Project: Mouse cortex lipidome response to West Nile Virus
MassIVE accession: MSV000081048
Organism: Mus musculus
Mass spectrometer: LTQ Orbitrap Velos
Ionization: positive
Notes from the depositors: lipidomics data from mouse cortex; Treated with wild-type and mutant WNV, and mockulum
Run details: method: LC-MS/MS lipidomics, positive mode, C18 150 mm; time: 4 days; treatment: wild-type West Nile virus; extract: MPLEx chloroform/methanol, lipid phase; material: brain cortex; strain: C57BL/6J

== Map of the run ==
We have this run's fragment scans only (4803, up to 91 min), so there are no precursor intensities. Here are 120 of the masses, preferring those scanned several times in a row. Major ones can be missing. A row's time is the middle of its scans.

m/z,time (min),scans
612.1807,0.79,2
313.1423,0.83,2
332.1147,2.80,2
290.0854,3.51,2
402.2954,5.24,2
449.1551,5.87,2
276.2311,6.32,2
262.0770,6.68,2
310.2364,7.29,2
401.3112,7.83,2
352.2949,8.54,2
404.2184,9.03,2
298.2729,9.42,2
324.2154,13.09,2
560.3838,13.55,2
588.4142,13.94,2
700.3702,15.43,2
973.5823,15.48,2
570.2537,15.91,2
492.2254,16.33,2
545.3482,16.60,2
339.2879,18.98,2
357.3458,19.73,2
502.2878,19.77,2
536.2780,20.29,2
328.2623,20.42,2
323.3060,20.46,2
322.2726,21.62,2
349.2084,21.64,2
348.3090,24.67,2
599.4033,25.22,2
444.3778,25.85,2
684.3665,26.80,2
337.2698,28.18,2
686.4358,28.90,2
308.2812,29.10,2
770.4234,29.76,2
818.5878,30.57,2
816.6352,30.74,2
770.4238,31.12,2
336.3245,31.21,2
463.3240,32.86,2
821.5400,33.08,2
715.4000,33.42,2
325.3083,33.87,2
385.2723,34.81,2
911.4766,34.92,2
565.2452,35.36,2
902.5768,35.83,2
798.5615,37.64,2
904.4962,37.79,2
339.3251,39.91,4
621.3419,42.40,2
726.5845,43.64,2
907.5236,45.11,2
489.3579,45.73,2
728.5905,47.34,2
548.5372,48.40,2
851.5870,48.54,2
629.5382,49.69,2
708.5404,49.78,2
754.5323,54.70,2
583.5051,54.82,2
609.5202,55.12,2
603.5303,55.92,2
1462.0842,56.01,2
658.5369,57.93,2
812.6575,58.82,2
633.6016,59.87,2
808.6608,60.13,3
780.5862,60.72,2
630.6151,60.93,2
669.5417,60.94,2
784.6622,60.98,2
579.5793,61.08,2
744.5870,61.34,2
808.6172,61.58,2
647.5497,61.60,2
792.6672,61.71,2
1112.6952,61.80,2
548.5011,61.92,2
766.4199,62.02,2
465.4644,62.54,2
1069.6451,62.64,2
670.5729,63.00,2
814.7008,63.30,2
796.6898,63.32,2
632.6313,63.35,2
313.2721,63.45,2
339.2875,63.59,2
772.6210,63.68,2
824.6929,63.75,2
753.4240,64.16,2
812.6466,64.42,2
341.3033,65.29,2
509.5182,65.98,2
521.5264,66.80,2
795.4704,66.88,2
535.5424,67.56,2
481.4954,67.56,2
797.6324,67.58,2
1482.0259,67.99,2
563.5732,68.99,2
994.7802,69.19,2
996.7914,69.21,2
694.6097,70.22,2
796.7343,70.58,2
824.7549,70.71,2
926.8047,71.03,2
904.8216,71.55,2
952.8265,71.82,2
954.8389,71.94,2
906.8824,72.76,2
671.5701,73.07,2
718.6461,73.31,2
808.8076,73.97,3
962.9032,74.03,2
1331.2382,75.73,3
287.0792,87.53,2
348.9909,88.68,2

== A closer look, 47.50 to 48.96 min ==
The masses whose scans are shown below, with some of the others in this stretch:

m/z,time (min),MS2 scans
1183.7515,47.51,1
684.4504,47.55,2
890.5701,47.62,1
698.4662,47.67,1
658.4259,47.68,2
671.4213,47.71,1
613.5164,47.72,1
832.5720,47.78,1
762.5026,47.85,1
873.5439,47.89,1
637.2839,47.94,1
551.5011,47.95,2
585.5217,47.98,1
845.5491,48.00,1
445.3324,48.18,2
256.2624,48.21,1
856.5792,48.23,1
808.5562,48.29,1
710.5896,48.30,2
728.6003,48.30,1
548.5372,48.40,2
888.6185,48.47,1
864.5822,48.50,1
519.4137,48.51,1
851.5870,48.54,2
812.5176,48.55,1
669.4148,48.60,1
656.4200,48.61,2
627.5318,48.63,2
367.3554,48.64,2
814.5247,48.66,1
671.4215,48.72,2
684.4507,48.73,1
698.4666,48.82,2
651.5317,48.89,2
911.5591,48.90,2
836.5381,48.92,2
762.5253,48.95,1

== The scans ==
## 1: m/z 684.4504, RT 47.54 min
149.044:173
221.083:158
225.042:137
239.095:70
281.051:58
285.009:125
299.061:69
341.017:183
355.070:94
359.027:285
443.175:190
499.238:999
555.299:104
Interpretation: Reads as siloxane background ion. Estimated probability 0.95.

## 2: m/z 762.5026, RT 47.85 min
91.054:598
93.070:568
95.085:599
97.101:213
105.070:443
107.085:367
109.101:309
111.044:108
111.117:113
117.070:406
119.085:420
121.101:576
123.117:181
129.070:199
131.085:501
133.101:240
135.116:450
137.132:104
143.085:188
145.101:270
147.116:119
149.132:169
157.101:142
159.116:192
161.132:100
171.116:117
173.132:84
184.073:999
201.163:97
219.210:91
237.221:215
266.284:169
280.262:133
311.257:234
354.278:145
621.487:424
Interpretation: The ion is C43H73NO8P+. Estimated probability 1.00. Likely class: Glycerophospholipids.
Annotated peaks:
91.054 = C7H7+
93.070 = C7H9+
95.085 = C7H11+
97.101 = C7H13+
105.070 = C8H9+
107.085 = C8H11+
109.101 = C8H13+
111.044 = C6H7O2+
111.117 = C8H15+
117.070 = C9H9+
119.085 = C9H11+
121.101 = C9H13+
123.117 = C9H15+
129.070 = C10H9+
131.085 = C10H11+
133.101 = C10H13+
135.116 = C10H15+
137.132 = C10H17+
143.085 = C11H11+
145.101 = C11H13+
147.116 = C11H15+
149.132 = C11H17+
157.101 = C12H13+
159.116 = C12H15+
161.132 = C12H17+
171.116 = C13H15+
173.132 = C13H17+
184.073 = C5H15NO4P+
201.163 = C15H21+
219.210 = C16H27+
237.221 = C16H29O+
266.284 = C18H36N+
280.262 = C18H34NO+
311.257 = C19H35O3+
354.278 = C24H36NO+
621.487 = C41H65O4+

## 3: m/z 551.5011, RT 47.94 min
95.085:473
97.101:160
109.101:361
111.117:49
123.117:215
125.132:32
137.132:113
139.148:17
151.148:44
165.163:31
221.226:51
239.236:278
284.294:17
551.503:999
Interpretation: The ion is C35H67O4+. Estimated probability 1.00. Likely class: Glycerolipids.
Annotated peaks:
95.085 = C7H11+
97.101 = C7H13+
109.101 = C8H13+
111.117 = C8H15+
123.117 = C9H15+
125.132 = C9H17+
137.132 = C10H17+
151.148 = C11H19+
165.163 = C12H21+
221.226 = C16H29+
239.236 = C16H31O+
551.503 = C35H67O4+ precursor

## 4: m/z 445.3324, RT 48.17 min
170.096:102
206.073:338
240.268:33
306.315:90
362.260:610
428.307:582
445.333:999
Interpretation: Mass differences fit NH3 to 428.307. Ranked ion formulas (unconfirmed): C28H46ClN2+ 0.61. The first would be C28H45ClN2 as [M+H]+. If C28H46ClN2+: assigned ions: 428.307 C28H43ClN+, 362.260 C23H37ClN+, 306.315 C21H40N+, 240.268 C16H34N+, 206.073 C12H13ClN+, 170.096 C12H12N+.

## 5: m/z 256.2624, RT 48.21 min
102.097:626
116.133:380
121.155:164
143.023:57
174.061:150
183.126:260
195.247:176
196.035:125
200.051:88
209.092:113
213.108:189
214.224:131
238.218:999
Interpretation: Tentative composition C16H34NO+.

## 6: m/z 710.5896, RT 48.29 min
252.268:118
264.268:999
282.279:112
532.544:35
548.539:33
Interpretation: Likely formula C42H81NO8 ([M+H-H2O]+, ion C42H80NO7+). Estimated probability 0.99. Likely class: Sphingolipids.
Annotated peaks:
252.268 = C17H34N+
264.268 = C18H34N+
282.279 = C18H36NO+

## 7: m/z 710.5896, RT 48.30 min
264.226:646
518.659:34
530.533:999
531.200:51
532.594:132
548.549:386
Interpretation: The ion is C42H80NO7+. This scan alone may not settle the call.

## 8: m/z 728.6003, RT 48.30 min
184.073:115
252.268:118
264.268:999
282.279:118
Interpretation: Fragments are those of a hexosylceramide. Mass fits HexCer 18:1;O2/18:0, C42H81NO8, as [M+H]+.
Annotated peaks:
252.268 = C17H34N+
264.268 = C18H34N+
282.279 = C18H36NO+

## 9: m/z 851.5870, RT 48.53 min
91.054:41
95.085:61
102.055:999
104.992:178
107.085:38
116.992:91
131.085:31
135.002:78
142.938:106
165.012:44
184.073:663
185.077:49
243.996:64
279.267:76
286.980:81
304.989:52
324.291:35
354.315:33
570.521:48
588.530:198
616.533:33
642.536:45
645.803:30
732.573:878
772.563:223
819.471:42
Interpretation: Low-mass fragments fit 102.055 C4H8NO2+, 95.085 C7H11+.

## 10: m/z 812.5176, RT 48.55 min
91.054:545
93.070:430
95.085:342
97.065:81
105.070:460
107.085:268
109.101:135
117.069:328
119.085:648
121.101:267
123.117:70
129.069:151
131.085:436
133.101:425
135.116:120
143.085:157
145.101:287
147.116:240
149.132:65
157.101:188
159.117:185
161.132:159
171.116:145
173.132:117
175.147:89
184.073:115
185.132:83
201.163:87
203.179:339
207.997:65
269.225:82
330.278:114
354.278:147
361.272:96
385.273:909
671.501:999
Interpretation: The ion is C47H75NO8P+. Estimated probability 1.00. Likely class: Glycerophospholipids.
Annotated peaks:
91.054 = C7H7+
93.070 = C7H9+
95.085 = C7H11+
97.065 = C6H9O+
105.070 = C8H9+
107.085 = C8H11+
109.101 = C8H13+
117.069 = C9H9+
119.085 = C9H11+
121.101 = C9H13+
123.117 = C9H15+
129.069 = C10H9+
131.085 = C10H11+
133.101 = C10H13+
135.116 = C10H15+
143.085 = C11H11+
145.101 = C11H13+
147.116 = C11H15+
149.132 = C11H17+
157.101 = C12H13+
159.117 = C12H15+
161.132 = C12H17+
171.116 = C13H15+
173.132 = C13H17+
175.147 = C13H19+
184.073 = C5H15NO4P+
185.132 = C14H17+
201.163 = C15H21+
203.179 = C15H23+
269.225 = C20H29+
330.278 = C22H36NO+
354.278 = C24H36NO+
361.272 = C23H37O3+
385.273 = C25H37O3+
671.501 = C45H67O4+

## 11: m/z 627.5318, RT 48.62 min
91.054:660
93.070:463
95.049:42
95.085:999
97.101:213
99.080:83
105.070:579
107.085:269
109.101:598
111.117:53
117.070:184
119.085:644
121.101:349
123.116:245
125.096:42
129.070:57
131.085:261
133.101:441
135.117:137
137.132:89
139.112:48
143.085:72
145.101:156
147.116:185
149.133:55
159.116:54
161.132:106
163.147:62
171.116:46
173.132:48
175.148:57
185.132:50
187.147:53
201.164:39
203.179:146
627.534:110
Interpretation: Likely formula C41H72O5 ([M+H-H2O]+, ion C41H71O4+). Estimated probability 0.96. Likely class: Glycerolipids.
Annotated peaks:
91.054 = C7H7+
93.070 = C7H9+
95.049 = C6H7O+
95.085 = C7H11+
97.101 = C7H13+
99.080 = C6H11O+
105.070 = C8H9+
107.085 = C8H11+
109.101 = C8H13+
111.117 = C8H15+
117.070 = C9H9+
119.085 = C9H11+
121.101 = C9H13+
123.116 = C9H15+
125.096 = C8H13O+
129.070 = C10H9+
131.085 = C10H11+
133.101 = C10H13+
135.117 = C10H15+
137.132 = C10H17+
139.112 = C9H15O+
143.085 = C11H11+
145.101 = C11H13+
147.116 = C11H15+
149.133 = C11H17+
159.116 = C12H15+
161.132 = C12H17+
163.147 = C12H19+
171.116 = C13H15+
173.132 = C13H17+
175.148 = C13H19+
185.132 = C14H17+
187.147 = C14H19+
203.179 = C15H23+
627.534 = C41H71O4+ precursor

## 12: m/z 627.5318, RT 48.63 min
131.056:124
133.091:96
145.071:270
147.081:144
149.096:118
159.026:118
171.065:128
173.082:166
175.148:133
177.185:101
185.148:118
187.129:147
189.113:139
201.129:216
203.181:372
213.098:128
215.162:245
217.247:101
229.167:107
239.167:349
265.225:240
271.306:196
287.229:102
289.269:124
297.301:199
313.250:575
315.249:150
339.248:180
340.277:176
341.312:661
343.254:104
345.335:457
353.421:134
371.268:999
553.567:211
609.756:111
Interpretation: The ion is C41H71O4+. This scan alone may not settle the call.

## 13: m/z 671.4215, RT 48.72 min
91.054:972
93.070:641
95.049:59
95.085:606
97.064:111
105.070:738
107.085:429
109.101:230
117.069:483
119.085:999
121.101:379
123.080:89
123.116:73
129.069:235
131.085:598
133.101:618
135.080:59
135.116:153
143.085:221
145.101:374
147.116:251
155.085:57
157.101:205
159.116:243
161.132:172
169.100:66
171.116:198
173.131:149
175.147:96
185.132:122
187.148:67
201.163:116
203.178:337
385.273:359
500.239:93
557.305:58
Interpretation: Low-mass fragments fit 173.131 C13H17+, 171.116 C13H15+, 169.100 C13H13+, 161.132 C12H17+, 159.116 C12H15+, 157.101 C12H13+, 155.085 C12H11+, 147.116 C11H15+, 145.101 C11H13+, 143.085 C11H11+, 135.116 C10H15+, 133.101 C10H13+, 131.085 C10H11+, 129.069 C10H9+, 123.116 C9H15+, 123.080 C8H11O+, 121.101 C9H13+, 119.085 C9H11+, 117.069 C9H9+, 109.101 C8H13+, 107.085 C8H11+, 105.070 C8H9+, 95.085 C7H11+, 95.049 C6H7O+, 93.070 C7H9+, 91.054 C7H7+. Commonly read as 91.054 (benzyl or tropylium), though other structures fit. Ranked ion formulas (unconfirmed): C50H55O+ 0.08.

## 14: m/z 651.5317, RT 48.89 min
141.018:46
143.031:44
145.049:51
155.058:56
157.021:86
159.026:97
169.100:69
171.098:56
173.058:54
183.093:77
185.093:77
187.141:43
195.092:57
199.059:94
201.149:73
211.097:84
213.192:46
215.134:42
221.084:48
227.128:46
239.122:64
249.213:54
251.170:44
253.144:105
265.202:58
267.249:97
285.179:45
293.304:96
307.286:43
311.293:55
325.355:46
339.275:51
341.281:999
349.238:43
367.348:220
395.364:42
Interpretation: The ion is C43H71O4+. This scan alone may not settle the call.

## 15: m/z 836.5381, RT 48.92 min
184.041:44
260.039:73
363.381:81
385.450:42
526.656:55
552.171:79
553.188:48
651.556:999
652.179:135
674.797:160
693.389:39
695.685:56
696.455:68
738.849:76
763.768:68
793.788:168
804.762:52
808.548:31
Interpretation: The ion is C46H79NO10P+. Estimated probability 0.98. Likely class: Glycerophospholipids. This scan alone may not settle the call.
Annotated peaks:
651.556 = C40H75O6+
696.455 = C38H67NO8P+

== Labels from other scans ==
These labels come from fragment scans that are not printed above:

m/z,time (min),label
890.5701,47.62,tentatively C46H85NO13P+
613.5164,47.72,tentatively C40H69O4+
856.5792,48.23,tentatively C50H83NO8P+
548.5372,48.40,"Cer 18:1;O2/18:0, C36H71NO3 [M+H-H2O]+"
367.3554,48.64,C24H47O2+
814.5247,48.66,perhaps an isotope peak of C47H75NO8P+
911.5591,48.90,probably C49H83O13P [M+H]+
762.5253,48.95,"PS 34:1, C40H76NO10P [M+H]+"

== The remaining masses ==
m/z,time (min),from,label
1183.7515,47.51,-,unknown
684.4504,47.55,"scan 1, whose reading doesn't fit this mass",unknown
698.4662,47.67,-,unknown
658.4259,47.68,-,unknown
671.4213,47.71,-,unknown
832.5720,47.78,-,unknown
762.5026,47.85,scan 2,C43H73NO8P+
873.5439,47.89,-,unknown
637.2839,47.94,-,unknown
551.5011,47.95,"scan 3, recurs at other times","C35H67O4+ (perhaps background, or a peak's tail)"
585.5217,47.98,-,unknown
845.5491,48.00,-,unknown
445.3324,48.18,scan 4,unknown
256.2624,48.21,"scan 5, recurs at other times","tentatively C16H34NO+ (perhaps background, or a peak's tail)"
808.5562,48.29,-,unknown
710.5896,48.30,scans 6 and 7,probably C42H81NO8 [M+H-H2O]+
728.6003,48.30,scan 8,"HexCer 18:1;O2/18:0, C42H81NO8 [M+H]+"
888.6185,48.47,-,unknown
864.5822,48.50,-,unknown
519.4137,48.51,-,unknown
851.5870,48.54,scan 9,unknown
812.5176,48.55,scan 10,C47H75NO8P+
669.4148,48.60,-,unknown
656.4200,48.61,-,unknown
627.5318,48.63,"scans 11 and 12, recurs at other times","probably C41H72O5 [M+H-H2O]+ (perhaps background, or a peak's tail)"
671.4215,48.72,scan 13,unknown
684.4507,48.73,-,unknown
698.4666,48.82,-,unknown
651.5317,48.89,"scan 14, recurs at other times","probably C43H71O4+ (perhaps background, or a peak's tail)"
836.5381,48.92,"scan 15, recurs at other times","probably C46H79NO10P+ (perhaps background, or a peak's tail)"